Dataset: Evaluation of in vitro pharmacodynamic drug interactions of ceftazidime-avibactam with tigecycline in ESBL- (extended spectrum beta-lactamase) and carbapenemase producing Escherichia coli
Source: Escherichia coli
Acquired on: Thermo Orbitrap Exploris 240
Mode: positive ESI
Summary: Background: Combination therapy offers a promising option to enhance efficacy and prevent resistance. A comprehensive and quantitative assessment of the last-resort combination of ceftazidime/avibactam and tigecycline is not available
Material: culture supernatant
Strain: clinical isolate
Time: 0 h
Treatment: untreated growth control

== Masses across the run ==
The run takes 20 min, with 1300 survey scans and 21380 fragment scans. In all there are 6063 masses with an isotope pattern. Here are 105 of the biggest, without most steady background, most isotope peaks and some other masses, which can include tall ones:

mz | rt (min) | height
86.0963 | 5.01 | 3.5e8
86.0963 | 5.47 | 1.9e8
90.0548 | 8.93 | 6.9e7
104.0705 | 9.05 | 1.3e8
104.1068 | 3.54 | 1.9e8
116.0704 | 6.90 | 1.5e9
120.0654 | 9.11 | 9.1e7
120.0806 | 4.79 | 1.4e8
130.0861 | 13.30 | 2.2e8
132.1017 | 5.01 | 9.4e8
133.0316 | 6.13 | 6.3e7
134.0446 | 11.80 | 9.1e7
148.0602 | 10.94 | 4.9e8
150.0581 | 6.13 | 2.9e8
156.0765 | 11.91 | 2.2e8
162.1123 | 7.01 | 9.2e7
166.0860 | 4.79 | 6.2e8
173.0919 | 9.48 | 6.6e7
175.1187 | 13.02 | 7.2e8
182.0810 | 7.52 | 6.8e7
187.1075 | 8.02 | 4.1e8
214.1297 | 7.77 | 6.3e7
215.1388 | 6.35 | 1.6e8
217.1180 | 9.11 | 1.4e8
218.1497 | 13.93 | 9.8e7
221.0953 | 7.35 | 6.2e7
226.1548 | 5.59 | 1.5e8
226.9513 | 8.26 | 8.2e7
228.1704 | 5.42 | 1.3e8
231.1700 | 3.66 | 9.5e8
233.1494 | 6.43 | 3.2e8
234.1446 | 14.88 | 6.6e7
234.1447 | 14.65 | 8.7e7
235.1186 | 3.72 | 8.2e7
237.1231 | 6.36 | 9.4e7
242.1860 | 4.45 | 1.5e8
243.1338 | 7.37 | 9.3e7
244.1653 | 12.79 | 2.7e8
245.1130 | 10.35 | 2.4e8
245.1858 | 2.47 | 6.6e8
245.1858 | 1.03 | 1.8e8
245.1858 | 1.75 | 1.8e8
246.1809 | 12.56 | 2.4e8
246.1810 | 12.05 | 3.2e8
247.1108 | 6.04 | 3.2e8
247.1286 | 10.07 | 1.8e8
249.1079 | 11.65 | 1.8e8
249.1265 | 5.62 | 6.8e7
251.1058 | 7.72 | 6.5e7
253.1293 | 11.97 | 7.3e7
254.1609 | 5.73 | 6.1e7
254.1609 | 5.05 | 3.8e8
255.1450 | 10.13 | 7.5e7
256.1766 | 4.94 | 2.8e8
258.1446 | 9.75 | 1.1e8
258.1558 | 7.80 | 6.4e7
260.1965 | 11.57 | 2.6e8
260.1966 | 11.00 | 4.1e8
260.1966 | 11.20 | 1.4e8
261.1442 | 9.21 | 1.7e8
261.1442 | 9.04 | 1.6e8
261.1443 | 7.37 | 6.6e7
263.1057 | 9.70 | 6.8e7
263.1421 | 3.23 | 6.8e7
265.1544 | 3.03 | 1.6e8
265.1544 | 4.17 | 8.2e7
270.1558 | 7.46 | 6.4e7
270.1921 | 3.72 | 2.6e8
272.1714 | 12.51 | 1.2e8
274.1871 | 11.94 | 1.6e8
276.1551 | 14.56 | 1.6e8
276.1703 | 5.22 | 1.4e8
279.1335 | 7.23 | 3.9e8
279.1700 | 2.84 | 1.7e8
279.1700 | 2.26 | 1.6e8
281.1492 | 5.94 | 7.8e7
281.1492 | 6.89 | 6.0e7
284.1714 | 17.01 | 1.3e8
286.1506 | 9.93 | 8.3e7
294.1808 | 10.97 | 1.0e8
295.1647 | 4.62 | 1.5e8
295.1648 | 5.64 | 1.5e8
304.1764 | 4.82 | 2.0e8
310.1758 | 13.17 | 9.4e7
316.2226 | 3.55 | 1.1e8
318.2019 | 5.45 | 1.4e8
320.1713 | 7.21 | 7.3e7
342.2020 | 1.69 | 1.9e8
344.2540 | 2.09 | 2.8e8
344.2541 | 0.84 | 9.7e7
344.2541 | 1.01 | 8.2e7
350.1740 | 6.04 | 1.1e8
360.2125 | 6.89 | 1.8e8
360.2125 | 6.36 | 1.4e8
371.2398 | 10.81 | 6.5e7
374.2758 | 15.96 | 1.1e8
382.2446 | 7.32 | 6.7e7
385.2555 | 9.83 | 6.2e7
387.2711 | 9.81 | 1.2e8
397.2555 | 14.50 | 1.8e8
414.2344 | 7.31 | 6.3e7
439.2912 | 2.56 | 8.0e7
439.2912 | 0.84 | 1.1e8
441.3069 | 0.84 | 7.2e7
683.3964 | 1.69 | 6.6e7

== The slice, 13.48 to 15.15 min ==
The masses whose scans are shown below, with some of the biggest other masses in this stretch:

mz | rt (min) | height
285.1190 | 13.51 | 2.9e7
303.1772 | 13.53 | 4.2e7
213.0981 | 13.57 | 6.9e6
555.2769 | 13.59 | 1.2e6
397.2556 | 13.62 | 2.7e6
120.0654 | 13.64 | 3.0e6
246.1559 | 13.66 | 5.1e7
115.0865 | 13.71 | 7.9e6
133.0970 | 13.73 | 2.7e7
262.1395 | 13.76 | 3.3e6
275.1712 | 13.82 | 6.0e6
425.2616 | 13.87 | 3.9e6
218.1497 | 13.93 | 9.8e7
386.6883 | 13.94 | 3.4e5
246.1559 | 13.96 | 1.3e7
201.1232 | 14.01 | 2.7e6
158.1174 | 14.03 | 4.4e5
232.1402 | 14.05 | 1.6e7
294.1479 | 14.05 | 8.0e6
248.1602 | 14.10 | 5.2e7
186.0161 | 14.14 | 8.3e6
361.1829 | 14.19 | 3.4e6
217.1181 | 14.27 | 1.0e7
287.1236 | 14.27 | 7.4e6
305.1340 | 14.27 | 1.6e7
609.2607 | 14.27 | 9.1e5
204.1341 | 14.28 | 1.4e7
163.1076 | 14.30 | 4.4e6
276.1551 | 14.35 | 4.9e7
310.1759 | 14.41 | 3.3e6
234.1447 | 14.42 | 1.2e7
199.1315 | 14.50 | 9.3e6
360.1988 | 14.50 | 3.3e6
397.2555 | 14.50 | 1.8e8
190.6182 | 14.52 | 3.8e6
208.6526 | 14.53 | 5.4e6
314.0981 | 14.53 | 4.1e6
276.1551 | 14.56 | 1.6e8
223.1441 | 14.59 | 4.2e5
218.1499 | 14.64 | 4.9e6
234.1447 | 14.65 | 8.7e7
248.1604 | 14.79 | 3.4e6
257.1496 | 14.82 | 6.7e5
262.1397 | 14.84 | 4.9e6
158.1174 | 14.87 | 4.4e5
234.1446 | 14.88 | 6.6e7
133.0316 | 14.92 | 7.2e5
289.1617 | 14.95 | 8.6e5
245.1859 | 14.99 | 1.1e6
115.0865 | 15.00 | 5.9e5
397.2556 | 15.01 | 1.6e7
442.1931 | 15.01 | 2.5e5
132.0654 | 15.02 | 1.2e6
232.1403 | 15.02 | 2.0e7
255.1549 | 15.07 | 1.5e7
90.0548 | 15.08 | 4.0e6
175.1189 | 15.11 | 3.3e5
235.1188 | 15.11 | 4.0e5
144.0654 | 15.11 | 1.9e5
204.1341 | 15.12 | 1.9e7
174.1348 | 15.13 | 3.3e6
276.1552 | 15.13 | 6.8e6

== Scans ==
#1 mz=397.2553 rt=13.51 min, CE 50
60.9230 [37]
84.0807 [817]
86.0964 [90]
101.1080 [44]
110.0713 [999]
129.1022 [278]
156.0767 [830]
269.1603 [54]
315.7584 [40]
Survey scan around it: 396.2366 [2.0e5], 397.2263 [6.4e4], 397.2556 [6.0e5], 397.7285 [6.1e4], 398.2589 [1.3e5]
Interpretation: [M+H]+ of C18H32N6O4; a weak lead is CC(C)CC(NC(=O)C(N)CCCCN)C(=O)NC(Cc1cnc[nH]1)C(=O)O or something close to it. (p = 0.52). Class: Polypeptides.
Fragment ions:
- 269.1603 C12H21N4O3+ (loss of C6H12N2O)
- 156.0767 C6H10N3O2+
- 129.1022 C6H13N2O+
- 110.0713 C5H8N3+
- 101.1080 C5H13N2+
- 86.0964 C5H12N+
- 84.0807 C5H10N+
Chance of each structure for C18H32N6O4 [M+H]+:
- CC(C)CC(NC(=O)C(N)CCCCN)C(=O)NC(Cc1cnc[nH]1)C(=O)O (7%)
- CCC(C)C(NC(=O)C(N)CCCCN)C(=O)NC(Cc1cnc[nH]1)C(=O)O (7%)
- something else (86%)

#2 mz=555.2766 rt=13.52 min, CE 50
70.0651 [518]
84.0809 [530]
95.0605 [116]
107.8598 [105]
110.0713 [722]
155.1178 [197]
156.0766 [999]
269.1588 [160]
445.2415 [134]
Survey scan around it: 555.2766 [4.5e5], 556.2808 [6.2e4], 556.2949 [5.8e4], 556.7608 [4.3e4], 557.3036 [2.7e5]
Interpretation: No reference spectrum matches. Ranked ion formulas (unconfirmed): C24H39N6O9+, score 0.14. Low-mass fragments fit 156.0766 C6H10N3O2+, 155.1178 C8H15N2O+, 110.0713 C5H8N3+, 95.0605 C5H7N2+, 84.0809 C5H10N+, 70.0651 C4H8N+. Often a marker: 110.0713 (histidine immonium), 84.0809 (lysine or pipecolate immonium), 70.0651 (proline immonium); isomers are possible.

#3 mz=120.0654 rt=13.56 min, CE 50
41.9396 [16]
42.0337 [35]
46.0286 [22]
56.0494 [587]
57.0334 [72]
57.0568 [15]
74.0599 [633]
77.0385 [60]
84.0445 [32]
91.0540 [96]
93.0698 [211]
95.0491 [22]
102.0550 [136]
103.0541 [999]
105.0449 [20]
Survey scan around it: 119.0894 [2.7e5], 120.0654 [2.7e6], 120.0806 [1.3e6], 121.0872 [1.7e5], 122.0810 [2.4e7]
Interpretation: The ion is C4H10NO3+. (p = 1.00). Class: Carboxylic acids and derivatives.
Fragment ions:
- 102.0550 C4H8NO2+ (loss of H2O)
- 74.0599 C3H8NO+ (loss of CH2O2)
- 57.0334 C3H5O+ (loss of CH5NO2)
- 56.0494 C3H6N+ (loss of CH2O2 + H2O)

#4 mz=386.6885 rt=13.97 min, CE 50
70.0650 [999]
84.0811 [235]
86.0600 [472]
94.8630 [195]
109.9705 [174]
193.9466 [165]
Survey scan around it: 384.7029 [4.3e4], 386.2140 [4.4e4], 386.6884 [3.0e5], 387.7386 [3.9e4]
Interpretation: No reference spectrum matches. No formula scored well. Low-mass fragments fit 86.0600 C4H8NO+, 84.0811 C5H10N+, 70.0650 C4H8N+. Often a marker: 84.0811 (lysine or pipecolate immonium), 70.0650 (proline immonium); isomers are possible.

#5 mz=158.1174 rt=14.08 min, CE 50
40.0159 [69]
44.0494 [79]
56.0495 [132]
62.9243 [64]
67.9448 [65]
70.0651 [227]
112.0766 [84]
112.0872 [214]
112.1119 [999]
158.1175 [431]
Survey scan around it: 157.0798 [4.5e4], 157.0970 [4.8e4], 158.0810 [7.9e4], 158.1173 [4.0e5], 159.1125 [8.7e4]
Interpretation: C8H16NO2+; most likely C8H15NO2 as [M+H]+. No structure assigned. (p = 0.81). Class: Carboxylic acids and derivatives.
Fragment ions:
- 158.1175 precursor
- 112.1119 C7H14N+ (loss of CH2O2)
- 112.0766 C6H10NO+ (loss of C2H6O)
- 70.0651 C4H8N+ (loss of C4H8O2)
- 56.0495 C3H6N+ (loss of C5H10O2)
- 44.0494 C2H6N+ (loss of C6H10O2)
Chance of each structure for C8H15NO2 [M+H]+:
- 2-(ethenylamino)-4-methylpentanoic acid, C=CNC(CC(C)C)C(=O)O (18%)
- 2-methyl-4-(2-methylpropyl)-1,3-oxazolidin-5-one, CC(C)CC1NC(C)OC1=O (9%)
- 2-(pentylideneamino)propanoic acid, CCCCC=NC(C)C(=O)O (6%)
- C=CNC(C(=O)O)C(C)CC (in silico) (5%)
- something else (62%)

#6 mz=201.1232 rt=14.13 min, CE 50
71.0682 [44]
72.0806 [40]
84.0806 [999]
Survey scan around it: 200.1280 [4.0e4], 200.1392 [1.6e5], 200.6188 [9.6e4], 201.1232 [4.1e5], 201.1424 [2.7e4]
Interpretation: The ion is C9H17N2O3+. (p = 0.98). Class: Carboxylic acids and derivatives.
Fragment ions:
- 84.0806 C5H10N+ (loss of C4H7NO3)
- 72.0806 C4H10N+ (loss of C5H7NO3)

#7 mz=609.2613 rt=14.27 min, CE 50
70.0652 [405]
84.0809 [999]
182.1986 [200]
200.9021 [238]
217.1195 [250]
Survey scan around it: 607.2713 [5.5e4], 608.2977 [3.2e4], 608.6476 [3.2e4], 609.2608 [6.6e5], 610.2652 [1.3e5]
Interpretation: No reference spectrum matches. No formula scored well. Low-mass fragments fit 84.0809 C5H10N+, 70.0652 C4H8N+. Often a marker: 84.0809 (lysine or pipecolate immonium), 70.0652 (proline immonium); isomers are possible.

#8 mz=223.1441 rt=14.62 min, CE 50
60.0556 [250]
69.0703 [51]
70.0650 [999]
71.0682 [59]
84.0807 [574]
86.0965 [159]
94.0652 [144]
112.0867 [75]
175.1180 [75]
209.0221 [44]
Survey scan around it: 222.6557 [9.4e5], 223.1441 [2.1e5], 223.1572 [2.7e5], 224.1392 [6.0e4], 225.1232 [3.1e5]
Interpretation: Ion formula probably C12H19N2O2+. (p = 0.78) The spectrum may be mixed.
Fragment ions:
- 94.0652 C6H8N+ (loss of C6H11NO2)
- 86.0965 C5H12N+ (loss of C7H7NO2)
- 84.0807 C5H10N+ (loss of C7H9NO2)
- 70.0650 C4H8N+ (loss of C8H11NO2)
- 69.0703 C5H9+ (loss of C7H10N2O2)

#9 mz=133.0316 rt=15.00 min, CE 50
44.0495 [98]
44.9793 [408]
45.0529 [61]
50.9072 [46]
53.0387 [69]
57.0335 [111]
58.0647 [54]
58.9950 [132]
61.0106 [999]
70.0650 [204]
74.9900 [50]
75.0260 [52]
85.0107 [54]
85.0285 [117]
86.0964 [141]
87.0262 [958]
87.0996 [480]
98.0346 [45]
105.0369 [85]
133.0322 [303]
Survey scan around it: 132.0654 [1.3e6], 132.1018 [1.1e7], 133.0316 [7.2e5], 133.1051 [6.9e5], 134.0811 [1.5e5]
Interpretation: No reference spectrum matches. No formula scored well. Losses from the precursor: CH2O2 to 87.0262. Low-mass fragments fit 85.0285 C4H5O2+, 57.0335 C3H5O+, 53.0387 C4H5+. The spectrum may be mixed.

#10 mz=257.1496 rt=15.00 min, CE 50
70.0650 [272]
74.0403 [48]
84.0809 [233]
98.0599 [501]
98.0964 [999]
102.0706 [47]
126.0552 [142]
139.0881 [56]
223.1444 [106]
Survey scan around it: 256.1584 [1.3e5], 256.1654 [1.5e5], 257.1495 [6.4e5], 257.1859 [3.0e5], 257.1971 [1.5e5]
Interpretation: C12H21N2O4+; most likely C12H20N2O4 as [M+H]+. No structure assigned. (p = 0.75). Class: Carboxylic acids and derivatives.
Fragment ions:
- 126.0552 C6H8NO2+ (loss of C6H13NO2)
- 98.0964 C6H12N+ (loss of C6H9NO4)
- 98.0599 C5H8NO+ (loss of C7H13NO3)
- 84.0809 C5H10N+ (loss of C7H11NO4)
- 70.0650 C4H8N+ (loss of C8H13NO4)
Chance of each structure for C12H20N2O4 [M+H]+:
- CCC(C)C(NC(=O)CN1CCCC1=O)C(=O)O (10%)
- CC(C)CC(NC(=O)C1CCCN1C=O)C(=O)O (in silico) (6%)
- CCC(C)C(NC(=O)C1CCCN1C=O)C(=O)O (in silico) (5%)
- CC(C)CC(NC(=O)CN1CCCC1=O)C(=O)O (3%)
- something else (76%)

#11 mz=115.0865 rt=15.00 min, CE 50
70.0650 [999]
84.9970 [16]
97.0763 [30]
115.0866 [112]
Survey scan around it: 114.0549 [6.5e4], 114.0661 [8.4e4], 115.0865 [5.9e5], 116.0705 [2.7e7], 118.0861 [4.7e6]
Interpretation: The ion is C5H11N2O+. (p = 1.00). Class: Carboxylic acids and derivatives.
Fragment ions:
- 115.0866 precursor
- 70.0650 C4H8N+ (loss of CH3NO)

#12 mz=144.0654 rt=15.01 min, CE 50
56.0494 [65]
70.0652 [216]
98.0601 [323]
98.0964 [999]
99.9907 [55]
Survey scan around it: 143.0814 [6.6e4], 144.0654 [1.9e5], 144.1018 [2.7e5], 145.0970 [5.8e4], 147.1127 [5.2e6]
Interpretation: C6H10NO3+; most likely C6H9NO3 as [M+H]+. No structure assigned. Some main peaks are unassigned, so the spectrum may be mixed. The spectrum may be mixed.

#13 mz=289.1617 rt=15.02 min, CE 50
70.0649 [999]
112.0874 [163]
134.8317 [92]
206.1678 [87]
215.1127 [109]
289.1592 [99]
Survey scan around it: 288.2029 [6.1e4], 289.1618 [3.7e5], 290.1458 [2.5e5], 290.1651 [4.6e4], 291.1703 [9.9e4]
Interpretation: [M+H]+ of C10H20N6O4; a weak lead is Arg-Gly-Gly, NC(N)=NCCCC(N)C(=O)NCC(=O)NCC(=O)O or something close to it. (p = 0.56).
Fragment ions:
- 289.1592 precursor
- 215.1127 C8H15N4O3+ (loss of C2H6N2O)
- 112.0874 C5H10N3+ (loss of C5H11N3O4)
- 70.0649 C4H8N+

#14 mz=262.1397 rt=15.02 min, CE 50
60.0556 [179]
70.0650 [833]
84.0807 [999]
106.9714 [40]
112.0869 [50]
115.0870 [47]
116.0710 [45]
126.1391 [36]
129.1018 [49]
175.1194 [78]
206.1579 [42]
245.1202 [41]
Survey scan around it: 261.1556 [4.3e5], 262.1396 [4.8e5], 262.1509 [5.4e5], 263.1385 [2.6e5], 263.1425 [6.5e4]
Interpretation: [M+H]+ of C10H19N3O5; a weak lead is Alpha-Aspartyl-lysine, NCCCCC(NC(=O)C(N)CC(=O)O)C(=O)O or something close to it. (p = 0.69) Class: Carboxylic acids and derivatives. The spectrum may be mixed.
Fragment ions:
- 129.1018 C6H13N2O+ (loss of C4H7NO4)
- 116.0710 C5H10NO2+ (loss of C5H10N2O3)
- 115.0870 C5H11N2O+ (loss of C5H9NO4)
- 112.0869 C5H10N3+ (loss of C5H10O5)
- 84.0807 C5H10N+ (loss of C5H10N2O5)
- 70.0650 C4H8N+ (loss of C6H12N2O5)

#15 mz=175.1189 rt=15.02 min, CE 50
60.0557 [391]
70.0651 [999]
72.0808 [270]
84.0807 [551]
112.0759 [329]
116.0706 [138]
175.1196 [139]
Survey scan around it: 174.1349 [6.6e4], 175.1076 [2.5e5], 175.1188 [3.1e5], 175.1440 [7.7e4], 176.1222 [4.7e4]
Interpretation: Likely Arginine, NC(N)=NCCCC(N)C(=O)O (C6H14N4O2, [M+H]+). (p = 0.79) Class: Carboxylic acids and derivatives. The spectrum may be mixed.
Fragment ions:
- 175.1196 precursor
- 116.0706 C5H10NO2+ (*CCCC(N)C(=O)O)
- 84.0807 C5H10N+ (loss of CH5N3O2)
- 72.0808 C4H10N+ (loss of C2H5N3O2)
- 70.0651 C4H8N+ (loss of C2H7N3O2)
Chance of each structure for C6H14N4O2 [M+H]+:
- Arginine, NC(N)=NCCCC(N)C(=O)O (79%)
- something else (21%)

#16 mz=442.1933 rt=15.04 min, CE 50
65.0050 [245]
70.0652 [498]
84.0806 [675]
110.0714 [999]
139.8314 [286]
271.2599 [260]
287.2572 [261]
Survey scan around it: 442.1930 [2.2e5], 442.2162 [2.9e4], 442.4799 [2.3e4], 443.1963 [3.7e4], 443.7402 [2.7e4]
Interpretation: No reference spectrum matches. Ranked ion formulas (unconfirmed): C20H33N3O4PS+, score 0.14. Low-mass fragments fit 110.0714 C5H8N3+, 84.0806 C5H10N+, 70.0652 C4H8N+. Often a marker: 110.0714 (histidine immonium), 84.0806 (lysine or pipecolate immonium), 70.0652 (proline immonium); isomers are possible.

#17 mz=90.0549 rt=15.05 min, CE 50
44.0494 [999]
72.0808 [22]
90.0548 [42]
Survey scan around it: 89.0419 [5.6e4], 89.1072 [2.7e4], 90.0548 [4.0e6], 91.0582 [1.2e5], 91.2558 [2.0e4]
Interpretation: [M+H]+ of C3H7NO2; best candidate, uncertain: Alanine, CC(N)C(=O)O. (p = 0.51). Class: Carboxylic acids and derivatives.
Fragment ions:
- 90.0548 precursor
- 44.0494 C2H6N+ (loss of CH2O2)
Chance of each structure for C3H7NO2 [M+H]+:
- Alanine, CC(N)C(=O)O (51%)
- Sarcosine, CNCC(=O)O (13%)
- something else (36%)

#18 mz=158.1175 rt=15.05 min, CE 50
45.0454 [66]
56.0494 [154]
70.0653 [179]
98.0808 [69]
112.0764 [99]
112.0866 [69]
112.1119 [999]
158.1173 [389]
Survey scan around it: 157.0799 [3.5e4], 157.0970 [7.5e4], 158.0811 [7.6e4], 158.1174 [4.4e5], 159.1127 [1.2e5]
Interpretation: C8H16NO2+; most likely C8H15NO2 as [M+H]+. No structure assigned. (p = 0.81). Class: Carboxylic acids and derivatives.
Fragment ions:
- 158.1173 precursor
- 112.1119 C7H14N+ (loss of CH2O2)
- 112.0764 C6H10NO+ (loss of C2H6O)
- 70.0653 C4H8N+ (loss of C4H8O2)
- 56.0494 C3H6N+ (loss of C5H10O2)
Chance of each structure for C8H15NO2 [M+H]+:
- 2-(ethenylamino)-4-methylpentanoic acid, C=CNC(CC(C)C)C(=O)O (18%)
- 2-methyl-4-(2-methylpropyl)-1,3-oxazolidin-5-one, CC(C)CC1NC(C)OC1=O (9%)
- 2-(pentylideneamino)propanoic acid, CCCCC=NC(C)C(=O)O (6%)
- C=CNC(C(=O)O)C(C)CC (in silico) (5%)
- something else (62%)

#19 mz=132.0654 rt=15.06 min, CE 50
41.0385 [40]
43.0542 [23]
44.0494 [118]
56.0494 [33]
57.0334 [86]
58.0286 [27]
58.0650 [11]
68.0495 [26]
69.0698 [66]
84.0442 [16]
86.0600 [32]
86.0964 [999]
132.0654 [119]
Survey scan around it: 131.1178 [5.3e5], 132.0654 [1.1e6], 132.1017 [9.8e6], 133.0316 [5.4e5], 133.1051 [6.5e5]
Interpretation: The ion is C5H10NO3+. Some main peaks are unassigned, so the spectrum may be mixed. The spectrum may be mixed.

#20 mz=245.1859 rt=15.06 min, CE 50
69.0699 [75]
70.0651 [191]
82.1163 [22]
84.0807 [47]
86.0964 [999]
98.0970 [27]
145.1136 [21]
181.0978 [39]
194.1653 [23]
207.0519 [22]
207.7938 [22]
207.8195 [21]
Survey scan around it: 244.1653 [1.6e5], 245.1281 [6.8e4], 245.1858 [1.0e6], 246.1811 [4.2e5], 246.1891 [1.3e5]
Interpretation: [M+H]+ of C12H24N2O3; a weak lead is H-Leu-Ile-OH, CCC(C)C(NC(=O)C(N)CC(C)C)C(=O)O or something close to it. (p = 0.57). Class: Carboxylic acids and derivatives.
Fragment ions:
- 86.0964 C5H12N+ (loss of C7H13NO3)
- 84.0807 C5H10N+ (loss of C7H15NO3)
- 70.0651 C4H8N+ (loss of C8H17NO3)
- 69.0699 C5H9+ (loss of C7H16N2O3)

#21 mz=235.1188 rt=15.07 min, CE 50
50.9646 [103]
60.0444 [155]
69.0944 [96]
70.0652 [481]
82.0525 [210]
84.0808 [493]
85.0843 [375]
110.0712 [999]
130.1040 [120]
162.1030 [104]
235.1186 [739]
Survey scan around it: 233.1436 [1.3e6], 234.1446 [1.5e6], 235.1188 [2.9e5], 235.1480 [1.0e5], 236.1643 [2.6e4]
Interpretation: Likely Cyclo(his-pro), O=C1C(Cc2cnc[nH]2)N=C(O)C2CCCN12 (C11H14N4O2, [M+H]+). (p = 0.87). Class: Carboxylic acids and derivatives.
Fragment ions:
- 235.1186 precursor
- 162.1030 C9H12N3+ (loss of C2H3NO2)
- 110.0712 C5H8N3+ histidine immonium
- 84.0808 C5H10N+ (loss of C6H5N3O2)
- 70.0652 C4H8N+ pyrrolinium (proline/pyrrolidine immonium)
- 60.0444 C2H6NO+ (loss of C9H9N3O)
Chance of each structure for C11H14N4O2 [M+H]+:
- Cyclo(his-pro), O=C1C(Cc2cnc[nH]2)N=C(O)C2CCCN12 (87%)
- something else (13%)

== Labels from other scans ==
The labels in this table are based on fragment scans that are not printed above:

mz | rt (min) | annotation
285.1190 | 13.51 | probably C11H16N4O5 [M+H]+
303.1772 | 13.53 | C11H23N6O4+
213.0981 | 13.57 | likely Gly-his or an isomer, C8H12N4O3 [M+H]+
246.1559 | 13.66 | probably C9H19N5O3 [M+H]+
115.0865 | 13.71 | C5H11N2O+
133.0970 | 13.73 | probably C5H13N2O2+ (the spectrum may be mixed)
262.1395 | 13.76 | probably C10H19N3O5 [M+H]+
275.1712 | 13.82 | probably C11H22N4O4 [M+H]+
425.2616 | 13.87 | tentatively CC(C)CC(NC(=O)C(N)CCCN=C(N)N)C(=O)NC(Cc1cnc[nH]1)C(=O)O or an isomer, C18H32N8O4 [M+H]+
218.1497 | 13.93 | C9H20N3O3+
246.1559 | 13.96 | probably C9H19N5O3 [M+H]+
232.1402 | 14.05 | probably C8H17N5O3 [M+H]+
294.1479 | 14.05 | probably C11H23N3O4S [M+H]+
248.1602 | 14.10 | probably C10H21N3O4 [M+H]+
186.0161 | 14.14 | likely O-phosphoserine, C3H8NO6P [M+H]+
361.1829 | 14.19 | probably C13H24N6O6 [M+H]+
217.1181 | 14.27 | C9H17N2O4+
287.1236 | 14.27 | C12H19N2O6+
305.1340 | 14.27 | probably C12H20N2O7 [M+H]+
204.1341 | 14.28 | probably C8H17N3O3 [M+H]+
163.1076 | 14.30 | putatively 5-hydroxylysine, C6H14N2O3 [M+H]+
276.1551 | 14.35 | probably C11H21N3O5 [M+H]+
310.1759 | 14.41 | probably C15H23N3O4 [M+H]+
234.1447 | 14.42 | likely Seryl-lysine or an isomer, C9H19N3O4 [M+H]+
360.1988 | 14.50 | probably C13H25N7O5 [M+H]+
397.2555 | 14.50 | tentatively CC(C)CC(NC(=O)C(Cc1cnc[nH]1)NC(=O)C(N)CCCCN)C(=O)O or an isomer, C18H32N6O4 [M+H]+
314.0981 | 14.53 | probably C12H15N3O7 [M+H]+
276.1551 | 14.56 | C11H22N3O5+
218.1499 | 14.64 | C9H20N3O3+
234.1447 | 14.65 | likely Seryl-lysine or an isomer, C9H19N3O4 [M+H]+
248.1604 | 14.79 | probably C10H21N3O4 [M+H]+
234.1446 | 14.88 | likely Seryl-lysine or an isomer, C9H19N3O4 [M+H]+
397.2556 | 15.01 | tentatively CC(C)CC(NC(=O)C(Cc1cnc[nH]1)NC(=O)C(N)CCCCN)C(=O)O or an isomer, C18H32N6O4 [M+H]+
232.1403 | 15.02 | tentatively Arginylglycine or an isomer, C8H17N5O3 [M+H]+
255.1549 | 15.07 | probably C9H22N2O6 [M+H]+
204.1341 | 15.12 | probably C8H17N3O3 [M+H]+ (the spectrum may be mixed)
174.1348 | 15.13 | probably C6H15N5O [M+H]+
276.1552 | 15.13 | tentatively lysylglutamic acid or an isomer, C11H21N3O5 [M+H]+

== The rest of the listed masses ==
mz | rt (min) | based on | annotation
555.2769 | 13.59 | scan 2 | unlabelled
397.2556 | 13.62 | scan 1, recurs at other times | tentatively CC(C)CC(NC(=O)C(N)CCCCN)C(=O)NC(Cc1cnc[nH]1)C(=O)O or an isomer, C18H32N6O4 [M+H]+ (perhaps background, or a peak's tail)
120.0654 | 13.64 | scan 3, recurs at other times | C4H10NO3+ (perhaps background, or a peak's tail)
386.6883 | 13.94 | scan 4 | unlabelled
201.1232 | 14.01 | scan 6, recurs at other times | C9H17N2O3+ (perhaps background, or a peak's tail)
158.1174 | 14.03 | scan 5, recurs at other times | probably C8H15NO2 [M+H]+ (perhaps background, or a peak's tail)
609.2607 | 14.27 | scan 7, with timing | probably [2M+H]+ of the molecule that gives 305.1340 (C12H20N2O7)
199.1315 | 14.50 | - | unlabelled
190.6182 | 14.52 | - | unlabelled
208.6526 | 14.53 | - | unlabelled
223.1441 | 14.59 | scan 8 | tentatively C12H19N2O2+ (the spectrum may be mixed)
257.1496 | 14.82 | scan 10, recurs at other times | probably C12H20N2O4 [M+H]+ (perhaps background, or a peak's tail)
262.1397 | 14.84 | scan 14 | tentatively Alpha-Aspartyl-lysine or an isomer, C10H19N3O5 [M+H]+ (the spectrum may be mixed)
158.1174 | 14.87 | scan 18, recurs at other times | probably C8H15NO2 [M+H]+ (perhaps background, or a peak's tail)
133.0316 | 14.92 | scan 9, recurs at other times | unlabelled (perhaps background, or a peak's tail)
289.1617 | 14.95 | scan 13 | tentatively Arg-Gly-Gly or an isomer, C10H20N6O4 [M+H]+
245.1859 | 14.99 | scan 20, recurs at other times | tentatively H-Leu-Ile-OH or an isomer, C12H24N2O3 [M+H]+ (perhaps background, or a peak's tail)
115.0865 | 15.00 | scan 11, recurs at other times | C5H11N2O+ (perhaps background, or a peak's tail)
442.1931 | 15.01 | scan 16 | unlabelled
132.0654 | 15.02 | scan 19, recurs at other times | probably C5H10NO3+ (the spectrum may be mixed) (perhaps background, or a peak's tail)
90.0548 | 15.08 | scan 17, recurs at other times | tentatively Alanine, C3H7NO2 [M+H]+ (perhaps background, or a peak's tail)
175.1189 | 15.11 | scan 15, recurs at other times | likely Arginine, C6H14N4O2 [M+H]+ (the spectrum may be mixed) (perhaps background, or a peak's tail)
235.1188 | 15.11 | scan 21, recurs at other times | likely Cyclo(his-pro), C11H14N4O2 [M+H]+ (perhaps background, or a peak's tail)
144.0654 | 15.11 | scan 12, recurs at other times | probably C6H9NO3 [M+H]+ (the spectrum may be mixed) (perhaps background, or a peak's tail)

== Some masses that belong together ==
- At 14.27 min, 2 masses probably come from one molecule, C12H20N2O7: 305.1340 [M+H]+ and 609.2607 [2M+H]+.